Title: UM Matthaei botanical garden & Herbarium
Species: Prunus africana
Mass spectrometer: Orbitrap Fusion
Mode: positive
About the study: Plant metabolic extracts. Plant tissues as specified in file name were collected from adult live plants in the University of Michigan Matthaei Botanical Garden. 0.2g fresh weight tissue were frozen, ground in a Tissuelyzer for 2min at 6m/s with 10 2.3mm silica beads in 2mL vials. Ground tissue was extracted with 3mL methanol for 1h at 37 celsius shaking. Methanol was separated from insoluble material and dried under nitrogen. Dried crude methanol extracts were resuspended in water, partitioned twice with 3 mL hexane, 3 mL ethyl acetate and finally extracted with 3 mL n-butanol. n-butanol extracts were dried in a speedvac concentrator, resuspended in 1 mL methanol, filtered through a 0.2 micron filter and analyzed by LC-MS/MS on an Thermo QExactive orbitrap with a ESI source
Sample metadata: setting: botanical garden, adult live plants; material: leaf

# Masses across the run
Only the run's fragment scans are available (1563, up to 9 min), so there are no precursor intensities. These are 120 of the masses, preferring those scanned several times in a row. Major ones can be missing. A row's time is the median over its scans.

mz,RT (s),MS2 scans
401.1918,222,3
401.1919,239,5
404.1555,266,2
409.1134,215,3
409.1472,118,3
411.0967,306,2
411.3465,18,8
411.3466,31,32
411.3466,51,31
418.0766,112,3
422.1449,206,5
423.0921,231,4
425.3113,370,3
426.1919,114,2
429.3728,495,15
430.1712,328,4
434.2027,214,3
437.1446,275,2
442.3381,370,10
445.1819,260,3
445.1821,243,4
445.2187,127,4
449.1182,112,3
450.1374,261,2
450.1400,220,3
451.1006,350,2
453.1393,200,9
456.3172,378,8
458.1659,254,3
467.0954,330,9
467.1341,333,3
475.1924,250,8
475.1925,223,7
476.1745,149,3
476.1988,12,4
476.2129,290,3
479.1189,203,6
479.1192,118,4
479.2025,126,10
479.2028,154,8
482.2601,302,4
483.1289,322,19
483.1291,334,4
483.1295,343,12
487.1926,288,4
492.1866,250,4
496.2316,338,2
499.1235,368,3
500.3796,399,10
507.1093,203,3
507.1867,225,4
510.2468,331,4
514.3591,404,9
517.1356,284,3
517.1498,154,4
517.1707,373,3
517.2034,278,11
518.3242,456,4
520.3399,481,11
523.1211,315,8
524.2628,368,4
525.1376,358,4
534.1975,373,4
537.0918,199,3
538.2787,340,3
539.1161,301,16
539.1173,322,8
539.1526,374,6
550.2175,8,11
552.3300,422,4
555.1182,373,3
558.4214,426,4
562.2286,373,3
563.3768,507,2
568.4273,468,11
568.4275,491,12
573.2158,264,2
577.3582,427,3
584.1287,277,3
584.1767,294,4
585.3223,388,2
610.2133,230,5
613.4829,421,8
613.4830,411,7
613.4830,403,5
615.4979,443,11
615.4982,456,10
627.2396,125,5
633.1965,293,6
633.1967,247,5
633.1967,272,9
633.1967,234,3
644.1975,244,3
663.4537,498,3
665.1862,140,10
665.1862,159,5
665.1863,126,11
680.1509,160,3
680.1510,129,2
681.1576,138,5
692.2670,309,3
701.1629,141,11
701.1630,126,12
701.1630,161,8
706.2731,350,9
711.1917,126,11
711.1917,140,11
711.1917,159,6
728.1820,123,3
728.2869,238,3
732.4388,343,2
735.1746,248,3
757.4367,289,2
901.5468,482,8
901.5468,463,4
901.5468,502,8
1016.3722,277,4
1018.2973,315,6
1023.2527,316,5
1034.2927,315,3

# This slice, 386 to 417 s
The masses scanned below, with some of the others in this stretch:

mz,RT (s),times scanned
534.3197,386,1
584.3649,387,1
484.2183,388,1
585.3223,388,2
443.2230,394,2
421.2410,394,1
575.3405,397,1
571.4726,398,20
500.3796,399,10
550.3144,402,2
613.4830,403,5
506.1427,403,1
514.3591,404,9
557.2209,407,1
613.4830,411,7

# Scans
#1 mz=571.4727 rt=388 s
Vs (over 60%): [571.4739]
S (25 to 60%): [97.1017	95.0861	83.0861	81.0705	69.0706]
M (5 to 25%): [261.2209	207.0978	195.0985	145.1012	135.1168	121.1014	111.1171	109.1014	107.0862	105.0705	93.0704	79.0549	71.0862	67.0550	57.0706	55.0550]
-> Ion formula probably C37H63O4+.
Fragment ions:
  55.0550: C4H7+
  57.0706: C4H9+
  67.0550: C5H7+
  69.0706: C5H9+
  71.0862: C5H11+
  79.0549: C6H7+
  81.0705: C6H9+
  83.0861: C6H11+
  93.0704: C7H9+
  95.0861: C7H11+
  97.1017: C7H13+
  105.0705: C8H9+
  107.0862: C8H11+
  109.1014: C8H13+
  111.1171: C8H15+
  121.1014: C9H13+
  135.1168: C10H15+
  145.1012: C11H13+
  261.2209: C18H29O+
  571.4739: C37H63O4+ precursor

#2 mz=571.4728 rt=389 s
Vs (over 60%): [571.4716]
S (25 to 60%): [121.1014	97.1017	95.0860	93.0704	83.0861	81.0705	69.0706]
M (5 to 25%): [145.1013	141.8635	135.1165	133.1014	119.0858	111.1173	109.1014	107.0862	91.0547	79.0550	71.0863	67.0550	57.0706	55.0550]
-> Ion formula probably C37H63O4+.
Fragment ions:
  55.0550: C4H7+
  57.0706: C4H9+
  67.0550: C5H7+
  69.0706: C5H9+
  71.0863: C5H11+
  79.0550: C6H7+
  81.0705: C6H9+
  83.0861: C6H11+
  91.0547: C7H7+
  93.0704: C7H9+
  95.0860: C7H11+
  97.1017: C7H13+
  107.0862: C8H11+
  109.1014: C8H13+
  111.1173: C8H15+
  119.0858: C9H11+
  121.1014: C9H13+
  133.1014: C10H13+
  135.1165: C10H15+
  145.1013: C11H13+
  571.4716: C37H63O4+ precursor

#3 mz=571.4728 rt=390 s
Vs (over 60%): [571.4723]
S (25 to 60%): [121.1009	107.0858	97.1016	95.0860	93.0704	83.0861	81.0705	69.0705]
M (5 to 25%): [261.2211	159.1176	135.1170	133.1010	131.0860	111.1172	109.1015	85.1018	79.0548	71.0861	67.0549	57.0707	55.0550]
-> Ion formula probably C37H63O4+.
Fragment ions:
  55.0550: C4H7+
  57.0707: C4H9+
  67.0549: C5H7+
  69.0705: C5H9+
  71.0861: C5H11+
  79.0548: C6H7+
  81.0705: C6H9+
  83.0861: C6H11+
  85.1018: C6H13+
  93.0704: C7H9+
  95.0860: C7H11+
  97.1016: C7H13+
  107.0858: C8H11+
  109.1015: C8H13+
  111.1172: C8H15+
  121.1009: C9H13+
  131.0860: C10H11+
  133.1010: C10H13+
  135.1170: C10H15+
  159.1176: C12H15+
  261.2211: C18H29O+
  571.4723: C37H63O4+ precursor

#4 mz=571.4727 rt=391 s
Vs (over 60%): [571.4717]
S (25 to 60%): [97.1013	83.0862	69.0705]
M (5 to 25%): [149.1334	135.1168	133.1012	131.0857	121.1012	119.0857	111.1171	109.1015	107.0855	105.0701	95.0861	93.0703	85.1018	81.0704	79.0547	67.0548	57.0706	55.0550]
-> Ion formula probably C37H63O4+.
Fragment ions:
  55.0550: C4H7+
  57.0706: C4H9+
  67.0548: C5H7+
  69.0705: C5H9+
  79.0547: C6H7+
  81.0704: C6H9+
  83.0862: C6H11+
  85.1018: C6H13+
  93.0703: C7H9+
  95.0861: C7H11+
  97.1013: C7H13+
  105.0701: C8H9+
  107.0855: C8H11+
  109.1015: C8H13+
  111.1171: C8H15+
  119.0857: C9H11+
  121.1012: C9H13+
  131.0857: C10H11+
  133.1012: C10H13+
  135.1168: C10H15+
  149.1334: C11H17+
  571.4717: C37H63O4+ precursor

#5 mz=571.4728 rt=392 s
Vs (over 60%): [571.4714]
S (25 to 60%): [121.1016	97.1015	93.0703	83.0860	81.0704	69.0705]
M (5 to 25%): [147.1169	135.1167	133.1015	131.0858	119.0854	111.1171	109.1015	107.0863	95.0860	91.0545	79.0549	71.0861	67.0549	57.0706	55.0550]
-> Ion formula probably C37H63O4+.
Fragment ions:
  55.0550: C4H7+
  57.0706: C4H9+
  67.0549: C5H7+
  69.0705: C5H9+
  71.0861: C5H11+
  79.0549: C6H7+
  81.0704: C6H9+
  83.0860: C6H11+
  91.0545: C7H7+
  93.0703: C7H9+
  95.0860: C7H11+
  97.1015: C7H13+
  107.0863: C8H11+
  109.1015: C8H13+
  111.1171: C8H15+
  119.0854: C9H11+
  121.1016: C9H13+
  131.0858: C10H11+
  133.1015: C10H13+
  135.1167: C10H15+
  147.1169: C11H15+
  571.4714: C37H63O4+ precursor

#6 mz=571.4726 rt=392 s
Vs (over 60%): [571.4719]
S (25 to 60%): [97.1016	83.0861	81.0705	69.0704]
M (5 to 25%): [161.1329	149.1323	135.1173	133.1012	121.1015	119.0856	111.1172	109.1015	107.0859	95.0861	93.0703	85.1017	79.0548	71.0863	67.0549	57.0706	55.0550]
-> Ion formula probably C37H63O4+.
Fragment ions:
  55.0550: C4H7+
  57.0706: C4H9+
  67.0549: C5H7+
  69.0704: C5H9+
  71.0863: C5H11+
  79.0548: C6H7+
  81.0705: C6H9+
  83.0861: C6H11+
  85.1017: C6H13+
  93.0703: C7H9+
  95.0861: C7H11+
  97.1016: C7H13+
  107.0859: C8H11+
  109.1015: C8H13+
  111.1172: C8H15+
  119.0856: C9H11+
  121.1015: C9H13+
  133.1012: C10H13+
  135.1173: C10H15+
  149.1323: C11H17+
  161.1329: C12H17+
  571.4719: C37H63O4+ precursor

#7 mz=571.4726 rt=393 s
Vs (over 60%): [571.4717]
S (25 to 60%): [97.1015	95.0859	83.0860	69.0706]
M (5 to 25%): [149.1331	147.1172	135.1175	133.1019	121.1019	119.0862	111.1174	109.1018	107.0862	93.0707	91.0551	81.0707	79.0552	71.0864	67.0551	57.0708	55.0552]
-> Ion formula probably C37H63O4+.
Fragment ions:
  55.0552: C4H7+
  57.0708: C4H9+
  67.0551: C5H7+
  69.0706: C5H9+
  71.0864: C5H11+
  79.0552: C6H7+
  81.0707: C6H9+
  83.0860: C6H11+
  91.0551: C7H7+
  93.0707: C7H9+
  95.0859: C7H11+
  97.1015: C7H13+
  107.0862: C8H11+
  109.1018: C8H13+
  111.1174: C8H15+
  119.0862: C9H11+
  121.1019: C9H13+
  133.1019: C10H13+
  135.1175: C10H15+
  147.1172: C11H15+
  149.1331: C11H17+
  571.4717: C37H63O4+ precursor

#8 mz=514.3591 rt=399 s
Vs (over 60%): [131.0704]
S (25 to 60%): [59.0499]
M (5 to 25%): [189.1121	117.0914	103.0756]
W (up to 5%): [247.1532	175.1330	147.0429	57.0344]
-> Likely formula C24H48O10 ([M+NH4]+, ion C24H52NO10+).
Fragment ions:
  59.0499: C3H7O+
  103.0756: C5H11O2+
  117.0914: C6H13O2+
  131.0704: C6H11O3+
  175.1330: C9H19O3+
  189.1121: C9H17O4+
Chance of each structure for C24H48O10 [M+NH4]+:
  CC(O)COC(C)COC(C)COC(C)COC(C)COC(C)COC(C)COC(C)C(=O)O (in silico) 0.16
  CC(O)COC(C)COC(C)COC(C)C(=O)OC(C)COC(C)COC(C)COC(C)CO 0.08
  CC(O)COC(C)COC(C)COC(C)COC(C)COC(C)COC(C)COCCC(=O)O 0.04
  none of these 0.72

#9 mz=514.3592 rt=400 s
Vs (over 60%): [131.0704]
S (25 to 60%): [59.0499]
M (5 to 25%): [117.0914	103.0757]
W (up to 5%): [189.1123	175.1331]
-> Likely formula C24H48O10 ([M+NH4]+, ion C24H52NO10+).
Fragment ions:
  59.0499: C3H7O+
  103.0757: C5H11O2+
  117.0914: C6H13O2+
  131.0704: C6H11O3+
Chance of each structure for C24H48O10 [M+NH4]+:
  CC(O)COC(C)COC(C)COC(C)COC(C)COC(C)COC(C)COC(C)C(=O)O (in silico) 0.16
  CC(O)COC(C)COC(C)COC(C)C(=O)OC(C)COC(C)COC(C)COC(C)CO 0.08
  CC(O)COC(C)COC(C)COC(C)COC(C)COC(C)COC(C)COCCC(=O)O 0.04
  none of these 0.72

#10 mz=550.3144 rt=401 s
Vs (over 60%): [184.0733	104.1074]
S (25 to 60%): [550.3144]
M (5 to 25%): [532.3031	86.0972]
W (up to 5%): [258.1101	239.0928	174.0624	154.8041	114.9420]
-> The ion is C26H49NO9P+.
Fragment ions:
  86.0972: C5H12N+
  104.1074: C5H14NO+
  184.0733: C5H15NO4P+
  239.0928: C12H15O5+
  258.1101: C8H21NO6P+
  532.3031: C26H47NO8P+ (loss of H2O)
  550.3144: C26H49NO9P+ precursor

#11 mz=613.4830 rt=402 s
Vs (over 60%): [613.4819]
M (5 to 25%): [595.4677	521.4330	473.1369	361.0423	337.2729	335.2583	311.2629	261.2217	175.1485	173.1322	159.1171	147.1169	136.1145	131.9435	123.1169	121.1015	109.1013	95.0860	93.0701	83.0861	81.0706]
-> Ion formula probably C39H65O5+.
Fragment ions:
  81.0706: C6H9+
  83.0861: C6H11+
  93.0701: C7H9+
  95.0860: C7H11+
  109.1013: C8H13+
  121.1015: C9H13+
  123.1169: C9H15+
  147.1169: C11H15+
  159.1171: C12H15+
  173.1322: C13H17+
  175.1485: C13H19+
  261.2217: C18H29O+
  335.2583: C21H35O3+
  613.4819: C39H65O5+ precursor

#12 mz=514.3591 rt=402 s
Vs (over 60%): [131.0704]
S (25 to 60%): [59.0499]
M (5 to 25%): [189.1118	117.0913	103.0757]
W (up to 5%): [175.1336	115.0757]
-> Likely formula C24H48O10 ([M+NH4]+, ion C24H52NO10+).
Fragment ions:
  59.0499: C3H7O+
  103.0757: C5H11O2+
  117.0913: C6H13O2+
  131.0704: C6H11O3+
  189.1118: C9H17O4+
Chance of each structure for C24H48O10 [M+NH4]+:
  CC(O)COC(C)COC(C)COC(C)COC(C)COC(C)COC(C)COC(C)C(=O)O (in silico) 0.16
  CC(O)COC(C)COC(C)COC(C)C(=O)OC(C)COC(C)COC(C)COC(C)CO 0.08
  CC(O)COC(C)COC(C)COC(C)COC(C)COC(C)COC(C)COCCC(=O)O 0.04
  none of these 0.72

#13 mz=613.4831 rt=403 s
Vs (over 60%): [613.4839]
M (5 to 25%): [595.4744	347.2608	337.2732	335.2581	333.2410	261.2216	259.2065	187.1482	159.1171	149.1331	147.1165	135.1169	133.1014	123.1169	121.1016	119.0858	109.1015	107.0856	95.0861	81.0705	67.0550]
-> Likely formula C39H64O5 ([M+H]+, ion C39H65O5+).
Fragment ions:
  67.0550: C5H7+
  81.0705: C6H9+
  95.0861: C7H11+
  107.0856: C8H11+
  109.1015: C8H13+
  119.0858: C9H11+
  121.1016: C9H13+
  123.1169: C9H15+
  133.1014: C10H13+
  135.1169: C10H15+
  147.1165: C11H15+
  149.1331: C11H17+
  159.1171: C12H15+
  187.1482: C14H19+
  259.2065: C18H27O+
  261.2216: C18H29O+
  335.2581: C21H35O3+
  595.4744: C39H63O4+ (loss of H2O)
  613.4839: C39H65O5+ precursor

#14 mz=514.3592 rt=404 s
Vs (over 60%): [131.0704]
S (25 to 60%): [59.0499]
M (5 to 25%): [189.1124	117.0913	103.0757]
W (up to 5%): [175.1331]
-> Likely formula C24H48O10 ([M+NH4]+, ion C24H52NO10+).
Fragment ions:
  59.0499: C3H7O+
  103.0757: C5H11O2+
  117.0913: C6H13O2+
  131.0704: C6H11O3+
  189.1124: C9H17O4+
Chance of each structure for C24H48O10 [M+NH4]+:
  CC(O)COC(C)COC(C)COC(C)COC(C)COC(C)COC(C)COC(C)C(=O)O (in silico) 0.16
  CC(O)COC(C)COC(C)COC(C)C(=O)OC(C)COC(C)COC(C)COC(C)CO 0.08
  CC(O)COC(C)COC(C)COC(C)COC(C)COC(C)COC(C)COCCC(=O)O 0.04
  none of these 0.72

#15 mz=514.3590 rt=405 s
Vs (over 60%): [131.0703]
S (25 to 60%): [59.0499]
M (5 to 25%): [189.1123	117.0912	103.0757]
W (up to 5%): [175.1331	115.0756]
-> Likely formula C24H48O10 ([M+NH4]+, ion C24H52NO10+).
Fragment ions:
  59.0499: C3H7O+
  103.0757: C5H11O2+
  117.0912: C6H13O2+
  131.0703: C6H11O3+
  189.1123: C9H17O4+
Chance of each structure for C24H48O10 [M+NH4]+:
  CC(O)COC(C)COC(C)COC(C)COC(C)COC(C)COC(C)COC(C)C(=O)O (in silico) 0.16
  CC(O)COC(C)COC(C)COC(C)C(=O)OC(C)COC(C)COC(C)COC(C)CO 0.08
  CC(O)COC(C)COC(C)COC(C)COC(C)COC(C)COC(C)COCCC(=O)O 0.04
  none of these 0.72

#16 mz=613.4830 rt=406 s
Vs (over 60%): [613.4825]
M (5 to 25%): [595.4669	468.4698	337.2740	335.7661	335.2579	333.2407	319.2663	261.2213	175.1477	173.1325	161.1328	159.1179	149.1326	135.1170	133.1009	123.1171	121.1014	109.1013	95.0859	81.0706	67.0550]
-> Likely formula C39H64O5 ([M+H]+, ion C39H65O5+). Class: Glycerolipids.
Fragment ions:
  67.0550: C5H7+
  81.0706: C6H9+
  95.0859: C7H11+
  109.1013: C8H13+
  121.1014: C9H13+
  123.1171: C9H15+
  133.1009: C10H13+
  135.1170: C10H15+
  149.1326: C11H17+
  159.1179: C12H15+
  161.1328: C12H17+
  173.1325: C13H17+
  175.1477: C13H19+
  261.2213: C18H29O+
  335.2579: C21H35O3+
  337.2740: C21H37O3+
  468.4698: C34H60+•
  613.4825: C39H65O5+ precursor

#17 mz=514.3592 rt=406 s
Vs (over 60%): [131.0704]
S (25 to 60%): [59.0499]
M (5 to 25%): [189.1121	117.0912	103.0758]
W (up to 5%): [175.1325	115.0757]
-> Likely formula C24H48O10 ([M+NH4]+, ion C24H52NO10+).
Fragment ions:
  59.0499: C3H7O+
  103.0758: C5H11O2+
  117.0912: C6H13O2+
  131.0704: C6H11O3+
  189.1121: C9H17O4+
Chance of each structure for C24H48O10 [M+NH4]+:
  CC(O)COC(C)COC(C)COC(C)COC(C)COC(C)COC(C)COC(C)C(=O)O (in silico) 0.16
  CC(O)COC(C)COC(C)COC(C)C(=O)OC(C)COC(C)COC(C)COC(C)CO 0.08
  CC(O)COC(C)COC(C)COC(C)COC(C)COC(C)COC(C)COCCC(=O)O 0.04
  none of these 0.72

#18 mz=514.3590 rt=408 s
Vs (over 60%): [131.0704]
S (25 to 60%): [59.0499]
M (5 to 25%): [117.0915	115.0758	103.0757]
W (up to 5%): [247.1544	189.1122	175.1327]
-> Likely formula C24H48O10 ([M+NH4]+, ion C24H52NO10+).
Fragment ions:
  59.0499: C3H7O+
  103.0757: C5H11O2+
  115.0758: C6H11O2+
  117.0915: C6H13O2+
  131.0704: C6H11O3+
  189.1122: C9H17O4+
Chance of each structure for C24H48O10 [M+NH4]+:
  CC(O)COC(C)COC(C)COC(C)COC(C)COC(C)COC(C)COC(C)C(=O)O (in silico) 0.16
  CC(O)COC(C)COC(C)COC(C)C(=O)OC(C)COC(C)COC(C)COC(C)CO 0.08
  CC(O)COC(C)COC(C)COC(C)COC(C)COC(C)COC(C)COCCC(=O)O 0.04
  none of these 0.72

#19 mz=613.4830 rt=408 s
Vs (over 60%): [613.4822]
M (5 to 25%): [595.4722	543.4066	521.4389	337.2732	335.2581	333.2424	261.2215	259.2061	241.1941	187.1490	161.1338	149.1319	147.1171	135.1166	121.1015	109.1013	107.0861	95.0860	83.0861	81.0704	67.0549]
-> The ion is C39H65O5+.
Fragment ions:
  67.0549: C5H7+
  81.0704: C6H9+
  83.0861: C6H11+
  95.0860: C7H11+
  107.0861: C8H11+
  109.1013: C8H13+
  121.1015: C9H13+
  135.1166: C10H15+
  147.1171: C11H15+
  149.1319: C11H17+
  161.1338: C12H17+
  187.1490: C14H19+
  259.2061: C18H27O+
  261.2215: C18H29O+
  333.2424: C21H33O3+
  335.2581: C21H35O3+
  543.4066: C34H55O5+ (loss of C5H10)
  595.4722: C39H63O4+ (loss of H2O)
  613.4822: C39H65O5+ precursor

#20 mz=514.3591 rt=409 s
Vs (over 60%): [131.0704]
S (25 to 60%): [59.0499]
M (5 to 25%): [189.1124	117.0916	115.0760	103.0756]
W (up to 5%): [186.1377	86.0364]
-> Likely formula C24H48O10 ([M+NH4]+, ion C24H52NO10+).
Fragment ions:
  59.0499: C3H7O+
  103.0756: C5H11O2+
  115.0760: C6H11O2+
  117.0916: C6H13O2+
  131.0704: C6H11O3+
  189.1124: C9H17O4+
Chance of each structure for C24H48O10 [M+NH4]+:
  CC(O)COC(C)COC(C)COC(C)COC(C)COC(C)COC(C)COC(C)C(=O)O (in silico) 0.16
  CC(O)COC(C)COC(C)COC(C)C(=O)OC(C)COC(C)COC(C)COC(C)CO 0.08
  CC(O)COC(C)COC(C)COC(C)COC(C)COC(C)COC(C)COCCC(=O)O 0.04
  none of these 0.72

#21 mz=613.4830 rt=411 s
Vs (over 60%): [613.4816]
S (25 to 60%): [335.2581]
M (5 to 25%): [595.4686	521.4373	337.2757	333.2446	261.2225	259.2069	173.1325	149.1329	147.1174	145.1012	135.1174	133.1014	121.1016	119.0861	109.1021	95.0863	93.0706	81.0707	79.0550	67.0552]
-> Likely formula C39H64O5 ([M+H]+, ion C39H65O5+). Class: Glycerolipids.
Fragment ions:
  67.0552: C5H7+
  79.0550: C6H7+
  81.0707: C6H9+
  93.0706: C7H9+
  95.0863: C7H11+
  109.1021: C8H13+
  119.0861: C9H11+
  121.1016: C9H13+
  133.1014: C10H13+
  135.1174: C10H15+
  145.1012: C11H13+
  147.1174: C11H15+
  149.1329: C11H17+
  173.1325: C13H17+
  259.2069: C18H27O+
  261.2225: C18H29O+
  335.2581: C21H35O3+
  521.4373: C36H57O2+ (loss of C3H8O3)
  613.4816: C39H65O5+ precursor

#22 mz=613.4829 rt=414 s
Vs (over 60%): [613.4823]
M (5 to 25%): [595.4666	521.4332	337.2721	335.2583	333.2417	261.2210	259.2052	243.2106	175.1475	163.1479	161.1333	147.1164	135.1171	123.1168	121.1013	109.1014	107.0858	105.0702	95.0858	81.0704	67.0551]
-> Likely formula C39H64O5 ([M+H]+, ion C39H65O5+).
Fragment ions:
  67.0551: C5H7+
  81.0704: C6H9+
  95.0858: C7H11+
  105.0702: C8H9+
  107.0858: C8H11+
  109.1014: C8H13+
  121.1013: C9H13+
  123.1168: C9H15+
  135.1171: C10H15+
  147.1164: C11H15+
  161.1333: C12H17+
  163.1479: C12H19+
  175.1475: C13H19+
  243.2106: C18H27+
  261.2210: C18H29O+
  335.2583: C21H35O3+
  613.4823: C39H65O5+ precursor

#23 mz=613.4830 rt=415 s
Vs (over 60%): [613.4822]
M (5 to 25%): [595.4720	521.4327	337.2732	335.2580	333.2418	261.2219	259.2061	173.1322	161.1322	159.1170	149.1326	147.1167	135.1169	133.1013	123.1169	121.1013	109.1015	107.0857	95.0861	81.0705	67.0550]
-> Likely formula C39H64O5 ([M+H]+, ion C39H65O5+).
Fragment ions:
  67.0550: C5H7+
  81.0705: C6H9+
  95.0861: C7H11+
  107.0857: C8H11+
  109.1015: C8H13+
  121.1013: C9H13+
  123.1169: C9H15+
  133.1013: C10H13+
  135.1169: C10H15+
  147.1167: C11H15+
  149.1326: C11H17+
  159.1170: C12H15+
  161.1322: C12H17+
  173.1322: C13H17+
  259.2061: C18H27O+
  261.2219: C18H29O+
  335.2580: C21H35O3+
  595.4720: C39H63O4+ (loss of H2O)
  613.4822: C39H65O5+ precursor

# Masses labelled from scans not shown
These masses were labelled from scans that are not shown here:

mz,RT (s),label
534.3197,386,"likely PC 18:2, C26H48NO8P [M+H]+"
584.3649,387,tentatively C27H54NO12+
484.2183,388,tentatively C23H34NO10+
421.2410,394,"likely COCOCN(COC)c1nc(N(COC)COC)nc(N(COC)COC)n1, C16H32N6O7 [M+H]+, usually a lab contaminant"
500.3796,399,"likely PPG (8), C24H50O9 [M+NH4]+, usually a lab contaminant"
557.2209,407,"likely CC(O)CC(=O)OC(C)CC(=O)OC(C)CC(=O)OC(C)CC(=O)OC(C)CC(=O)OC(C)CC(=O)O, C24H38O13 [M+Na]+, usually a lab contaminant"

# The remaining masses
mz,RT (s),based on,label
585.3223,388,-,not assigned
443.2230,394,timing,"probably [M+Na]+ of the molecule that gives 421.2410 (likely COCOCN(COC)c1nc(N(COC)COC)nc(N(COC)COC)n1), usually a lab contaminant"
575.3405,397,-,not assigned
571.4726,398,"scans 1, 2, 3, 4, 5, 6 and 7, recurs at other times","tentatively C37H63O4+ (perhaps background, or a peak's tail)"
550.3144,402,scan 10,C26H49NO9P+
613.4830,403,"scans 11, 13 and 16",probably C39H64O5 [M+H]+
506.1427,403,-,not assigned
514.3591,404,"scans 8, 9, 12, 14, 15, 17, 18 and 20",probably C24H48O10 [M+NH4]+
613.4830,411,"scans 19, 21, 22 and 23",probably C39H64O5 [M+H]+

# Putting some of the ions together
- At 394 s, 2 masses probably come from one molecule, likely COCOCN(COC)c1nc(N(COC)COC)nc(N(COC)COC)n1 (C16H32N6O7), usually a lab contaminant: 421.2410 [M+H]+ and 443.2230 [M+Na]+.